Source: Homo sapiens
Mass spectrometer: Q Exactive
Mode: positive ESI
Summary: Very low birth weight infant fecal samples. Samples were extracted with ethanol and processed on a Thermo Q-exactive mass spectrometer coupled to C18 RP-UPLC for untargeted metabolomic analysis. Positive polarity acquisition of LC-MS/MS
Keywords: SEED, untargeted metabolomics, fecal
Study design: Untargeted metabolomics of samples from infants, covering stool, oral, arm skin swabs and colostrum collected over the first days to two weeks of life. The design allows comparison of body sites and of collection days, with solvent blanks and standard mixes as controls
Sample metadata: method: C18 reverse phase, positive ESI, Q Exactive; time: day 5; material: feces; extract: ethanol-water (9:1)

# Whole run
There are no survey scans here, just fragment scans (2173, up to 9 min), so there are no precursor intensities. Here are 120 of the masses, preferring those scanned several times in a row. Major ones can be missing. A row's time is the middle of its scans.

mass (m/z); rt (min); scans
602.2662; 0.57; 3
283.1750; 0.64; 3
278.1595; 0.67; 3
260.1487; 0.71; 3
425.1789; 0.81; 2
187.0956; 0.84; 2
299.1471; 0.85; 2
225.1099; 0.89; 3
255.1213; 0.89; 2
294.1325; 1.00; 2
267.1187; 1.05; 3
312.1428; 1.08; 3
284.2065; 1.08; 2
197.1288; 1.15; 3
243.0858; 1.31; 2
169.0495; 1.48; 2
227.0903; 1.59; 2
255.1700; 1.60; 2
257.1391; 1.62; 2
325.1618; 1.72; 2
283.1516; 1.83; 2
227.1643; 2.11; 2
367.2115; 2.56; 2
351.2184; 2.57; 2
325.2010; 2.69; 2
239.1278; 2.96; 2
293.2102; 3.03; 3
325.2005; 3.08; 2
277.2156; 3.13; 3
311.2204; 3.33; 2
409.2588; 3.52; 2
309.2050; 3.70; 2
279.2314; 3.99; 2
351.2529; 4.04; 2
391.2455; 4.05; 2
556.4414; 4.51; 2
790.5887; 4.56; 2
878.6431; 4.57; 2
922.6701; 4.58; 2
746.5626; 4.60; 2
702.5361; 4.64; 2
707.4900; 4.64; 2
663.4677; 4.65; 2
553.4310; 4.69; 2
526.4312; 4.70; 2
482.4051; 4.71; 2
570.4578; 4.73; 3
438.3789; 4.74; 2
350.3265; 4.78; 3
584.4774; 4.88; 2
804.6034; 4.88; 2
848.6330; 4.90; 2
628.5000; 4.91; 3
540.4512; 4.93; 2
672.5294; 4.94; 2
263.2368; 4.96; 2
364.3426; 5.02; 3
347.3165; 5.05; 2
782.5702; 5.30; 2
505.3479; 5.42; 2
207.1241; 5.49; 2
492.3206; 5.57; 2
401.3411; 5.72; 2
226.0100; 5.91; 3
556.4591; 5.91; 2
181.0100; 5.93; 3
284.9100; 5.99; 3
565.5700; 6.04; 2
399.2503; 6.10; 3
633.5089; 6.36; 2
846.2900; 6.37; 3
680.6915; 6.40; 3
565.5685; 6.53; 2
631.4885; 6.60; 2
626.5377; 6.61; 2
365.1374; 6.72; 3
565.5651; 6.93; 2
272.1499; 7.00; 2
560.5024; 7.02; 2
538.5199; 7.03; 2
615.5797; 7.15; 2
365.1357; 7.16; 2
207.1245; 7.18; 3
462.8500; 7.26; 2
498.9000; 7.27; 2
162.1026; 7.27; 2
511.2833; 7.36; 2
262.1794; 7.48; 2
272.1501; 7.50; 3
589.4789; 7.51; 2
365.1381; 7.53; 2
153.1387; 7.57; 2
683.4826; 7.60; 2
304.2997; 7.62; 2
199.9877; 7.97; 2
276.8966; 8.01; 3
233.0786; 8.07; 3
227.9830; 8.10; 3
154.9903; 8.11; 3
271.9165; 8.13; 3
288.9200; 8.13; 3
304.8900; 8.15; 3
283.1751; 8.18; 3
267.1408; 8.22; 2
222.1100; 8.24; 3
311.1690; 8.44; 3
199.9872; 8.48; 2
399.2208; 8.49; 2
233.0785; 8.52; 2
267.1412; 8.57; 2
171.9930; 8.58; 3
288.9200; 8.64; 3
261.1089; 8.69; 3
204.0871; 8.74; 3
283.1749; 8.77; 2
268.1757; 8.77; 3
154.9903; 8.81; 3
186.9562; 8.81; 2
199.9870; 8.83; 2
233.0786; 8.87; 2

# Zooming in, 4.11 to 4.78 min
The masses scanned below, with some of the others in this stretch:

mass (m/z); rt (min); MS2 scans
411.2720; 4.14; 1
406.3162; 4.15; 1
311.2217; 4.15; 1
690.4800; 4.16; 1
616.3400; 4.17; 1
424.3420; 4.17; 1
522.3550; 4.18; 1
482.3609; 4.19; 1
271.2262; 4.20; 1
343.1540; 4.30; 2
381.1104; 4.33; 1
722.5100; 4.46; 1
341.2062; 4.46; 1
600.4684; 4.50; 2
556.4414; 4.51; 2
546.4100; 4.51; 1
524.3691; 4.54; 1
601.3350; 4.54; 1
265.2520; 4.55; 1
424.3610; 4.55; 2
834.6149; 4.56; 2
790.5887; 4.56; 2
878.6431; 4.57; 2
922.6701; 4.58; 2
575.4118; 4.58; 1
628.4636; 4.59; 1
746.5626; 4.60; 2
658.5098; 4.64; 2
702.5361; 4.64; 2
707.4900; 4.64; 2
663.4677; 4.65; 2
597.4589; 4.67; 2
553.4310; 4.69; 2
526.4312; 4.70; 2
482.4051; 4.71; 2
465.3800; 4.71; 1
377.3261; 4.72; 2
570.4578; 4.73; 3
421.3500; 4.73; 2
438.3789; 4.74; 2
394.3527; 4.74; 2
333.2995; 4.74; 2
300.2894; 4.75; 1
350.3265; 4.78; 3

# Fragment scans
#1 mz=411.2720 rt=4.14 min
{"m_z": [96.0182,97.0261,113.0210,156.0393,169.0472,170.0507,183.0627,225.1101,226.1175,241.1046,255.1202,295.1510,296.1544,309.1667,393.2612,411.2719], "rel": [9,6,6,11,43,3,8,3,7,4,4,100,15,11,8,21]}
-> Fragments with one fitting formula: 96.0182 C3H2N3O+. Tentative formulas, best first: C21H40NaO6+ 0.36.

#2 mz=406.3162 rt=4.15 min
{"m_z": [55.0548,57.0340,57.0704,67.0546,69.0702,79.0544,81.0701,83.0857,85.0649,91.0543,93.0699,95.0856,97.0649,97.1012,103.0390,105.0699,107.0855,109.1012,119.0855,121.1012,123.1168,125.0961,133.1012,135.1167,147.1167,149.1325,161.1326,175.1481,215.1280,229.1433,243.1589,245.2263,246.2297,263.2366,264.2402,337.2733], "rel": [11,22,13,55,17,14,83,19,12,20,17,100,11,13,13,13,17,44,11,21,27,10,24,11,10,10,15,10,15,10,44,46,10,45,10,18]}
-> Ion C21H44NO6+, likely [M+NH4]+ of C21H40O6; structure open. Estimated probability 0.92.
Assigned peaks:
263.2366: C18H31O+
245.2263: C18H29+
215.1280: C11H19O4+
175.1481: C13H19+
161.1326: C12H17+
149.1325: C11H17+
147.1167: C11H15+
135.1167: C10H15+
133.1012: C10H13+
125.0961: C8H13O+
123.1168: C9H15+
121.1012: C9H13+
119.0855: C9H11+
109.1012: C8H13+
107.0855: C8H11+
105.0699: C8H9+
103.0390: C4H7O3+
97.1012: C7H13+
97.0649: C6H9O+
95.0856: C7H11+
93.0699: C7H9+
91.0543: C7H7+
85.0649: C5H9O+
83.0857: C6H11+
81.0701: C6H9+
79.0544: C6H7+
69.0702: C5H9+
67.0546: C5H7+
57.0704: C4H9+
57.0340: C3H5O+
55.0548: C4H7+

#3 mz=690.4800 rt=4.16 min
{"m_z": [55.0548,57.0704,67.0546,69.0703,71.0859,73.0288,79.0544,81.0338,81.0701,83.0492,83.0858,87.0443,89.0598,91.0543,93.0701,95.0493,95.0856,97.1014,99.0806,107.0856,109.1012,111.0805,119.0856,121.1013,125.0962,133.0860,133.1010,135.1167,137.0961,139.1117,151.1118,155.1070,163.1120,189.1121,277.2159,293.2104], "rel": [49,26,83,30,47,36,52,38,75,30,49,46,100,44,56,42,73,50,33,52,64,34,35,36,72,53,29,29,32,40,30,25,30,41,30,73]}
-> Fragments with one fitting formula: 135.1167 C10H15+, 133.1010 C10H13+, 121.1013 C9H13+, 119.0856 C9H11+, 109.1012 C8H13+, 107.0856 C8H11+, 97.1014 C7H13+, 95.0856 C7H11+, 93.0701 C7H9+, 91.0543 C7H7+, 89.0598 C4H9O2+, 87.0443 C4H7O2+, 83.0858 C6H11+, 81.0701 C6H9+, 79.0544 C6H7+, 73.0288 C3H5O2+, 71.0859 C5H11+, 69.0703 C5H9+, 67.0546 C5H7+, 57.0704 C4H9+, 55.0548 C4H7+. Often a marker: 91.0543 (benzyl or tropylium), 89.0598 (polyethylene glycol unit); isomers are possible. Tentative formulas, best first: C36H68NO11+ 0.19.

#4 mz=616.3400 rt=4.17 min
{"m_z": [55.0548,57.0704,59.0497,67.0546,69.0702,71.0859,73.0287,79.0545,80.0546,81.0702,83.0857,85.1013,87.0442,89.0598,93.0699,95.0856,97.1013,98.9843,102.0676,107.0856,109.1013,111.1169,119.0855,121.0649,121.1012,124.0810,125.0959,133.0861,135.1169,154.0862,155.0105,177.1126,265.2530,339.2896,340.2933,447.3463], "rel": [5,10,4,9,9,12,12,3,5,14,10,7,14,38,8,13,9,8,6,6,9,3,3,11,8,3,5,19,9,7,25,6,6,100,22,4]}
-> Fragments with one fitting formula: 135.1169 C10H15+, 121.1012 C9H13+, 109.1013 C8H13+, 107.0856 C8H11+, 97.1013 C7H13+, 95.0856 C7H11+, 93.0699 C7H9+, 89.0598 C4H9O2+, 87.0442 C4H7O2+, 85.1013 C6H13+, 83.0857 C6H11+, 81.0702 C6H9+, 73.0287 C3H5O2+, 71.0859 C5H11+, 69.0702 C5H9+, 67.0546 C5H7+, 57.0704 C4H9+. Often a marker: 89.0598 (polyethylene glycol unit); isomers are possible.

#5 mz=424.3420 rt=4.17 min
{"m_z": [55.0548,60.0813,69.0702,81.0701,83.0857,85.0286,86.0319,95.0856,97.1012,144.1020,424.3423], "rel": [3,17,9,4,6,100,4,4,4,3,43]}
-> Composition C25H46NO4+; not identified further. Estimated probability 1.00. Likely class: Fatty Acyls.
Assigned peaks:
424.3423: precursor
97.1012: C7H13+
85.0286: C4H5O2+
83.0857: C6H11+
69.0702: C5H9+
60.0813: C3H10N+

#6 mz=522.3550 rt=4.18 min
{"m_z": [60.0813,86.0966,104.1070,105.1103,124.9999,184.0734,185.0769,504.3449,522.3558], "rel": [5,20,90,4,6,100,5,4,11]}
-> Fragments are those of a lysophosphatidylcholine. Mass fits LPC 18:1, C26H52NO7P, as [M+H]+. Double-bond position and branching are not determined.
Assigned peaks:
522.3558: precursor
184.0734: C5H15NO4P+
124.9999: C2H6O4P+
104.1070: C5H14NO+
86.0966: C5H12N+
60.0813: C3H10N+

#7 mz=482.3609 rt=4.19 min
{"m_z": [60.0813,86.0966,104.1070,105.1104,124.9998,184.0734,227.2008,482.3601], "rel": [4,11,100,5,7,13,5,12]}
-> LPC O-16:0, C24H52NO6P, [M+H]+ (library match).
Assigned peaks:
482.3601: precursor
184.0734: C5H15NO4P+
124.9998: C2H6O4P+
104.1070: C5H14NO+
86.0966: C5H12N+
60.0813: C3H10N+

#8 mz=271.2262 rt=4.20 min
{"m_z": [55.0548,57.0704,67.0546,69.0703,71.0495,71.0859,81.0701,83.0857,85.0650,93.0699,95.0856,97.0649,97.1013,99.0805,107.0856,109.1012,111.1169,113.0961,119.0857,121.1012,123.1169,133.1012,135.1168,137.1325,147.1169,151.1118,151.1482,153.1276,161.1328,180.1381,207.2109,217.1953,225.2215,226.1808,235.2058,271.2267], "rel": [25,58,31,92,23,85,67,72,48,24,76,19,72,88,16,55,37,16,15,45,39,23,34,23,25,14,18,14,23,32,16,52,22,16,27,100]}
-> Level 3: related to FA 14:1, with +C2H4O (+44.0262 Da). 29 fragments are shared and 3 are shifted. Ion C16H31O3+, neutral C16H30O3. Treat the relationship as a lead only.
Assigned peaks:
271.2267: precursor
235.2058: C16H27O+
153.1276: C10H17O+
137.1325: C10H17+
135.1168: C10H15+
123.1169: C9H15+
121.1012: C9H13+
113.0961: C7H13O+
111.1169: C8H15+
109.1012: C8H13+
107.0856: C8H11+
99.0805: C6H11O+
97.1013: C7H13+
97.0649: C6H9O+
95.0856: C7H11+
93.0699: C7H9+
85.0650: C5H9O+
83.0857: C6H11+
81.0701: C6H9+
71.0859: C5H11+
71.0495: C4H7O+
69.0703: C5H9+
67.0546: C5H7+
57.0704: C4H9+
55.0548: C4H7+

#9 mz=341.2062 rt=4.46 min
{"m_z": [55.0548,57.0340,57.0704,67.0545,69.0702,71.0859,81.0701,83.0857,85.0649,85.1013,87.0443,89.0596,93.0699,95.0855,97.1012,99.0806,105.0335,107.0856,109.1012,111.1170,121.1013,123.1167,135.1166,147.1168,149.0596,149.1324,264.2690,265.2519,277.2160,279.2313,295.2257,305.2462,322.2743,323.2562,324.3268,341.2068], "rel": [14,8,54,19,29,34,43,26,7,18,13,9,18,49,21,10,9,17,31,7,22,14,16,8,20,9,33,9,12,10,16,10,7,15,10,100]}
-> Fragments with one fitting formula: 149.1324 C11H17+, 147.1168 C11H15+, 135.1166 C10H15+, 123.1167 C9H15+, 121.1013 C9H13+, 111.1170 C8H15+, 109.1012 C8H13+, 107.0856 C8H11+, 97.1012 C7H13+, 95.0855 C7H11+, 93.0699 C7H9+, 89.0596 C4H9O2+, 87.0443 C4H7O2+, 85.1013 C6H13+, 83.0857 C6H11+, 81.0701 C6H9+, 71.0859 C5H11+, 69.0702 C5H9+, 67.0545 C5H7+, 57.0704 C4H9+, 57.0340 C3H5O+, 55.0548 C4H7+. Often a marker: 89.0596 (polyethylene glycol unit); isomers are possible. Tentative formulas, best first: C17H29N2O5+ 0.20.

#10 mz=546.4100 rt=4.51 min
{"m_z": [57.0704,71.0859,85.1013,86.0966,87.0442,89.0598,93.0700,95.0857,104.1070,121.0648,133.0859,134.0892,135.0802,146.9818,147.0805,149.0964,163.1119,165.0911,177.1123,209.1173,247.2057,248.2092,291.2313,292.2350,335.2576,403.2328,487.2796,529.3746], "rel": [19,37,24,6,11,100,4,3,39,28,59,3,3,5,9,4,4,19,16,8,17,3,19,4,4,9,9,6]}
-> Fragments with one fitting formula: 104.1070 C5H14NO+, 89.0598 C4H9O2+, 87.0442 C4H7O2+, 86.0966 C5H12N+, 85.1013 C6H13+, 71.0859 C5H11+, 57.0704 C4H9+. Often a marker: 104.1070 (choline), 89.0598 (polyethylene glycol unit); isomers are possible.

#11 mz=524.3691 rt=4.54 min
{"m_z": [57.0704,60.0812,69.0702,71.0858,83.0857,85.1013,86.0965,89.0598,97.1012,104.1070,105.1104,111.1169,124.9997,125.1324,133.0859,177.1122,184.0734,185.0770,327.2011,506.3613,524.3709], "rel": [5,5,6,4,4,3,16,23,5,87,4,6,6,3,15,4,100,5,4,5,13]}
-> Fragments are those of a lysophosphatidylcholine. Mass fits LPC 18:0, C26H54NO7P, as [M+H]+.
Assigned peaks:
524.3709: precursor
506.3613: C26H53NO6P+
184.0734: C5H15NO4P+
124.9997: C2H6O4P+
111.1169: C8H15+
104.1070: C5H14NO+
97.1012: C7H13+
86.0965: C5H12N+
69.0702: C5H9+
60.0812: C3H10N+
57.0704: C4H9+

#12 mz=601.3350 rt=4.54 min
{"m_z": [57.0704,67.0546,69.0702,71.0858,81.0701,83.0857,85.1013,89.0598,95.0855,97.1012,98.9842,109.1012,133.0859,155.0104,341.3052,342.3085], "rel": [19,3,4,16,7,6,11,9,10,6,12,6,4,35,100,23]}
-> Probably LPI 18:0, C27H53O12P, as [M+H]+. Estimated probability 0.73.
Assigned peaks:
341.3052: C21H41O3+
155.0104: C3H8O5P+
133.0859: C6H13O3+
109.1012: C8H13+
98.9842: H4O4P+
97.1012: C7H13+
95.0855: C7H11+
89.0598: C4H9O2+
85.1013: C6H13+
83.0857: C6H11+
81.0701: C6H9+
71.0858: C5H11+
57.0704: C4H9+

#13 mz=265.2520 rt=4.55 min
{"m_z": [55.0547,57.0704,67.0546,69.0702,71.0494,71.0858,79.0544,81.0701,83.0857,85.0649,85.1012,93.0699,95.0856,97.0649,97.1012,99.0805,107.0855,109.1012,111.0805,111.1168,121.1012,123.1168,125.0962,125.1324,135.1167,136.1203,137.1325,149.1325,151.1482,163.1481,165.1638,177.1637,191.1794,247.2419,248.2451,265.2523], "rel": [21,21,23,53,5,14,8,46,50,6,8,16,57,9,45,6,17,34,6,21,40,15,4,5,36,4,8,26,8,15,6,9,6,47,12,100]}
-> Composition C18H33O+; not identified further. Estimated probability 1.00. Likely class: Fatty Acyls.
Assigned peaks:
265.2523: precursor
247.2419: C18H31+
191.1794: C14H23+
177.1637: C13H21+
165.1638: C12H21+
163.1481: C12H19+
151.1482: C11H19+
149.1325: C11H17+
137.1325: C10H17+
135.1167: C10H15+
125.1324: C9H17+
125.0962: C8H13O+
123.1168: C9H15+
121.1012: C9H13+
111.1168: C8H15+
111.0805: C7H11O+
109.1012: C8H13+
107.0855: C8H11+
99.0805: C6H11O+
97.1012: C7H13+
97.0649: C6H9O+
95.0856: C7H11+
93.0699: C7H9+
85.1012: C6H13+
85.0649: C5H9O+
83.0857: C6H11+
81.0701: C6H9+
79.0544: C6H7+
71.0858: C5H11+
71.0494: C4H7O+
69.0702: C5H9+
67.0546: C5H7+
57.0704: C4H9+
55.0547: C4H7+

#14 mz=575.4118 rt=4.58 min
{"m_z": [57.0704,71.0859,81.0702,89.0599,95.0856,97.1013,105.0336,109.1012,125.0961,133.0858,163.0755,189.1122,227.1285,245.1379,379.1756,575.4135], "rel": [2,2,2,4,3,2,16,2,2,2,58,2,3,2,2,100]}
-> Ion C29H60NaO9+, likely [M+Na]+ of C29H60O9; structure open. Estimated probability 0.92. Likely class: Organooxygen compounds. Another ion of the same compound would help confirm this.
Assigned peaks:
575.4135: precursor
227.1285: C12H19O4+
189.1122: C9H17O4+
163.0755: C10H11O2+
125.0961: C8H13O+
105.0336: C7H5O+
95.0856: C7H11+
89.0599: C4H9O2+
71.0859: C5H11+
57.0704: C4H9+

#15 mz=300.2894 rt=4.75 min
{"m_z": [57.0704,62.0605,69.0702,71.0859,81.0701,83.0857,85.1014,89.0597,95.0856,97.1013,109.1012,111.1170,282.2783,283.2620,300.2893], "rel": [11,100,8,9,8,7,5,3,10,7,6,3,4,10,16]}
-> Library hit: Palmitoylethanolamide; C18H37NO2; [M+H]+; CCCCCCCCCCCCCCCC(=O)NCCO. Shorthand NAE 16:0. Chain, branch and double-bond positions are not determined.
Assigned peaks:
300.2893: precursor
283.2620: C18H35O2+
282.2783: C18H36NO+
111.1170: C8H15+
109.1012: C8H13+
97.1013: C7H13+
95.0856: C7H11+
85.1014: C6H13+
83.0857: C6H11+
81.0701: C6H9+
71.0859: C5H11+
69.0702: C5H9+
62.0605: C2H8NO+
57.0704: C4H9+

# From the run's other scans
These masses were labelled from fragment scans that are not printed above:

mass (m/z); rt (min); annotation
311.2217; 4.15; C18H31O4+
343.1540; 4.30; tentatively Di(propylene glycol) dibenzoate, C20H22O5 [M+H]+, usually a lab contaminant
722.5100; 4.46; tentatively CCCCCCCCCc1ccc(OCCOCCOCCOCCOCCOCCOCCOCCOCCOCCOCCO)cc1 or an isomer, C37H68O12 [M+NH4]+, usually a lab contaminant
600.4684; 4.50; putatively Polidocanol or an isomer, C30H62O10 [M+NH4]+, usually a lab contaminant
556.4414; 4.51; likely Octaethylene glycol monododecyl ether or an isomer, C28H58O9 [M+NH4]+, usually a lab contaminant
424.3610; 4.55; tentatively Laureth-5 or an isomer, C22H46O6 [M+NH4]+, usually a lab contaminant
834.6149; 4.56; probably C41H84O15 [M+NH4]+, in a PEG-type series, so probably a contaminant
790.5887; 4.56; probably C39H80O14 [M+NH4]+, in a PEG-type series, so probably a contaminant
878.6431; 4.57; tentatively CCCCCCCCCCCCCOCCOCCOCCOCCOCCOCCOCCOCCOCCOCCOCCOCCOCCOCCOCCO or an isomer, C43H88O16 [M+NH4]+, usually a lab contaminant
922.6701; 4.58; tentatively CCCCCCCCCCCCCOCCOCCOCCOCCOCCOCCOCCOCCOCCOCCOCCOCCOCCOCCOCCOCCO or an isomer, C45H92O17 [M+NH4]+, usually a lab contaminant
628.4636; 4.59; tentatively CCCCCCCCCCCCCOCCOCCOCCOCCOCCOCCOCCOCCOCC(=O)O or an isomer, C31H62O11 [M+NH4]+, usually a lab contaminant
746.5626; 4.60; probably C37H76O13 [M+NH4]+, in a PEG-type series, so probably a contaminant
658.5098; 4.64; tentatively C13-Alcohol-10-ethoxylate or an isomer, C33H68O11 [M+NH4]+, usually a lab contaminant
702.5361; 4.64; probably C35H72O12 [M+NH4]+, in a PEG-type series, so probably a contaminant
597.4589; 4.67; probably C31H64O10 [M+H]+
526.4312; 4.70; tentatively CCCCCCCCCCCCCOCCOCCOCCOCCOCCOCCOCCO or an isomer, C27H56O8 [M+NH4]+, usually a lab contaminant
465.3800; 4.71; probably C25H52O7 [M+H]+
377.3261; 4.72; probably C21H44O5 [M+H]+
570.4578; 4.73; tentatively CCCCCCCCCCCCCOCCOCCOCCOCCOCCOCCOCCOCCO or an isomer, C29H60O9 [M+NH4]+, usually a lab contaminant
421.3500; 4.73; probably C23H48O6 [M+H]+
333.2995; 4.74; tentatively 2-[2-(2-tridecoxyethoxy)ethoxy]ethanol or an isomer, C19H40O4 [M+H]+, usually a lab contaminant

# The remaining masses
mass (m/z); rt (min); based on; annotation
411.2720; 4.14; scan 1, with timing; probably [M+Na]+ of the molecule that gives 406.3162 (C21H40O6)
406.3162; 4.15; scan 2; probably C21H40O6 [M+NH4]+
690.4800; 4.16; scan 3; not assigned
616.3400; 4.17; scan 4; not assigned
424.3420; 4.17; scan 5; C25H46NO4+
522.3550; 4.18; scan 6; LPC 18:1, C26H52NO7P [M+H]+
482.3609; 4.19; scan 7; putatively LPC O-16:0, C24H52NO6P [M+H]+
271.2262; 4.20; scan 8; C16H31O3+
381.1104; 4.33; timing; probably [M+K]+ of the molecule that gives 343.1540 (tentatively Di(propylene glycol) dibenzoate), usually a lab contaminant
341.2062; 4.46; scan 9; not assigned
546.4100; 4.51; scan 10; not assigned
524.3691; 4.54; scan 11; LPC 18:0, C26H54NO7P [M+H]+
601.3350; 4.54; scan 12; likely LPI 18:0, C27H53O12P [M+H]+
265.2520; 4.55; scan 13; C18H33O+
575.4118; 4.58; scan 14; probably C29H60O9 [M+Na]+
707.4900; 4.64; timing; probably [M+Na]+ of the molecule that gives 702.5361 (C35H72O12), in a PEG-type series, so probably a contaminant
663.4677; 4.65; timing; probably [M+Na]+ of the molecule that gives 658.5098 (tentatively C13-Alcohol-10-ethoxylate or an isomer), usually a lab contaminant
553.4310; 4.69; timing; probably [M+H]+ of the molecule that gives 570.4578 (tentatively CCCCCCCCCCCCCOCCOCCOCCOCCOCCOCCOCCOCCO or an isomer), usually a lab contaminant
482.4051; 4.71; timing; probably [M+NH4]+ of the molecule that gives 465.3800 (C25H52O7)
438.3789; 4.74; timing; probably [M+NH4]+ of the molecule that gives 421.3500 (C23H48O6)
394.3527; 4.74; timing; probably [M+NH4]+ of the molecule that gives 377.3261 (C21H44O5)
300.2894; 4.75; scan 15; putatively Palmitoylethanolamide or an isomer, C18H37NO2 [M+H]+
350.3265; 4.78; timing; probably [M+NH4]+ of the molecule that gives 333.2995 (tentatively 2-[2-(2-tridecoxyethoxy)ethoxy]ethanol or an isomer), usually a lab contaminant

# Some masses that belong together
- At 4.15 min, 2 masses probably come from one molecule, C21H40O6: 406.3162 [M+NH4]+ and 411.2720 [M+Na]+.
- At 4.30 min, 2 masses probably come from one molecule, tentatively Di(propylene glycol) dibenzoate (C20H22O5), usually a lab contaminant: 343.1540 [M+H]+ and 381.1104 [M+K]+.
- At 4.64 min, 2 masses probably come from one molecule, tentatively C13-Alcohol-10-ethoxylate or an isomer (C33H68O11), usually a lab contaminant: 658.5098 [M+NH4]+ and 663.4677 [M+Na]+.
- At 4.64 min, 2 masses probably come from one molecule, C35H72O12, in a PEG-type series, so probably a contaminant: 702.5361 [M+NH4]+ and 707.4900 [M+Na]+.
- At 4.71 min, 2 masses probably come from one molecule, C25H52O7: 465.3800 [M+H]+ and 482.4051 [M+NH4]+.
- At 4.72 min, 2 masses probably come from one molecule, C21H44O5: 377.3261 [M+H]+ and 394.3527 [M+NH4]+.
- At 4.73 min, 2 masses probably come from one molecule, tentatively CCCCCCCCCCCCCOCCOCCOCCOCCOCCOCCOCCOCCO or an isomer (C29H60O9), usually a lab contaminant: 570.4578 [M+NH4]+ and 553.4310 [M+H]+.
- At 4.73 min, 2 masses probably come from one molecule, C23H48O6: 421.3500 [M+H]+ and 438.3789 [M+NH4]+.
- At 4.74 min, 2 masses probably come from one molecule, tentatively 2-[2-(2-tridecoxyethoxy)ethoxy]ethanol or an isomer (C19H40O4), usually a lab contaminant: 333.2995 [M+H]+ and 350.3265 [M+NH4]+.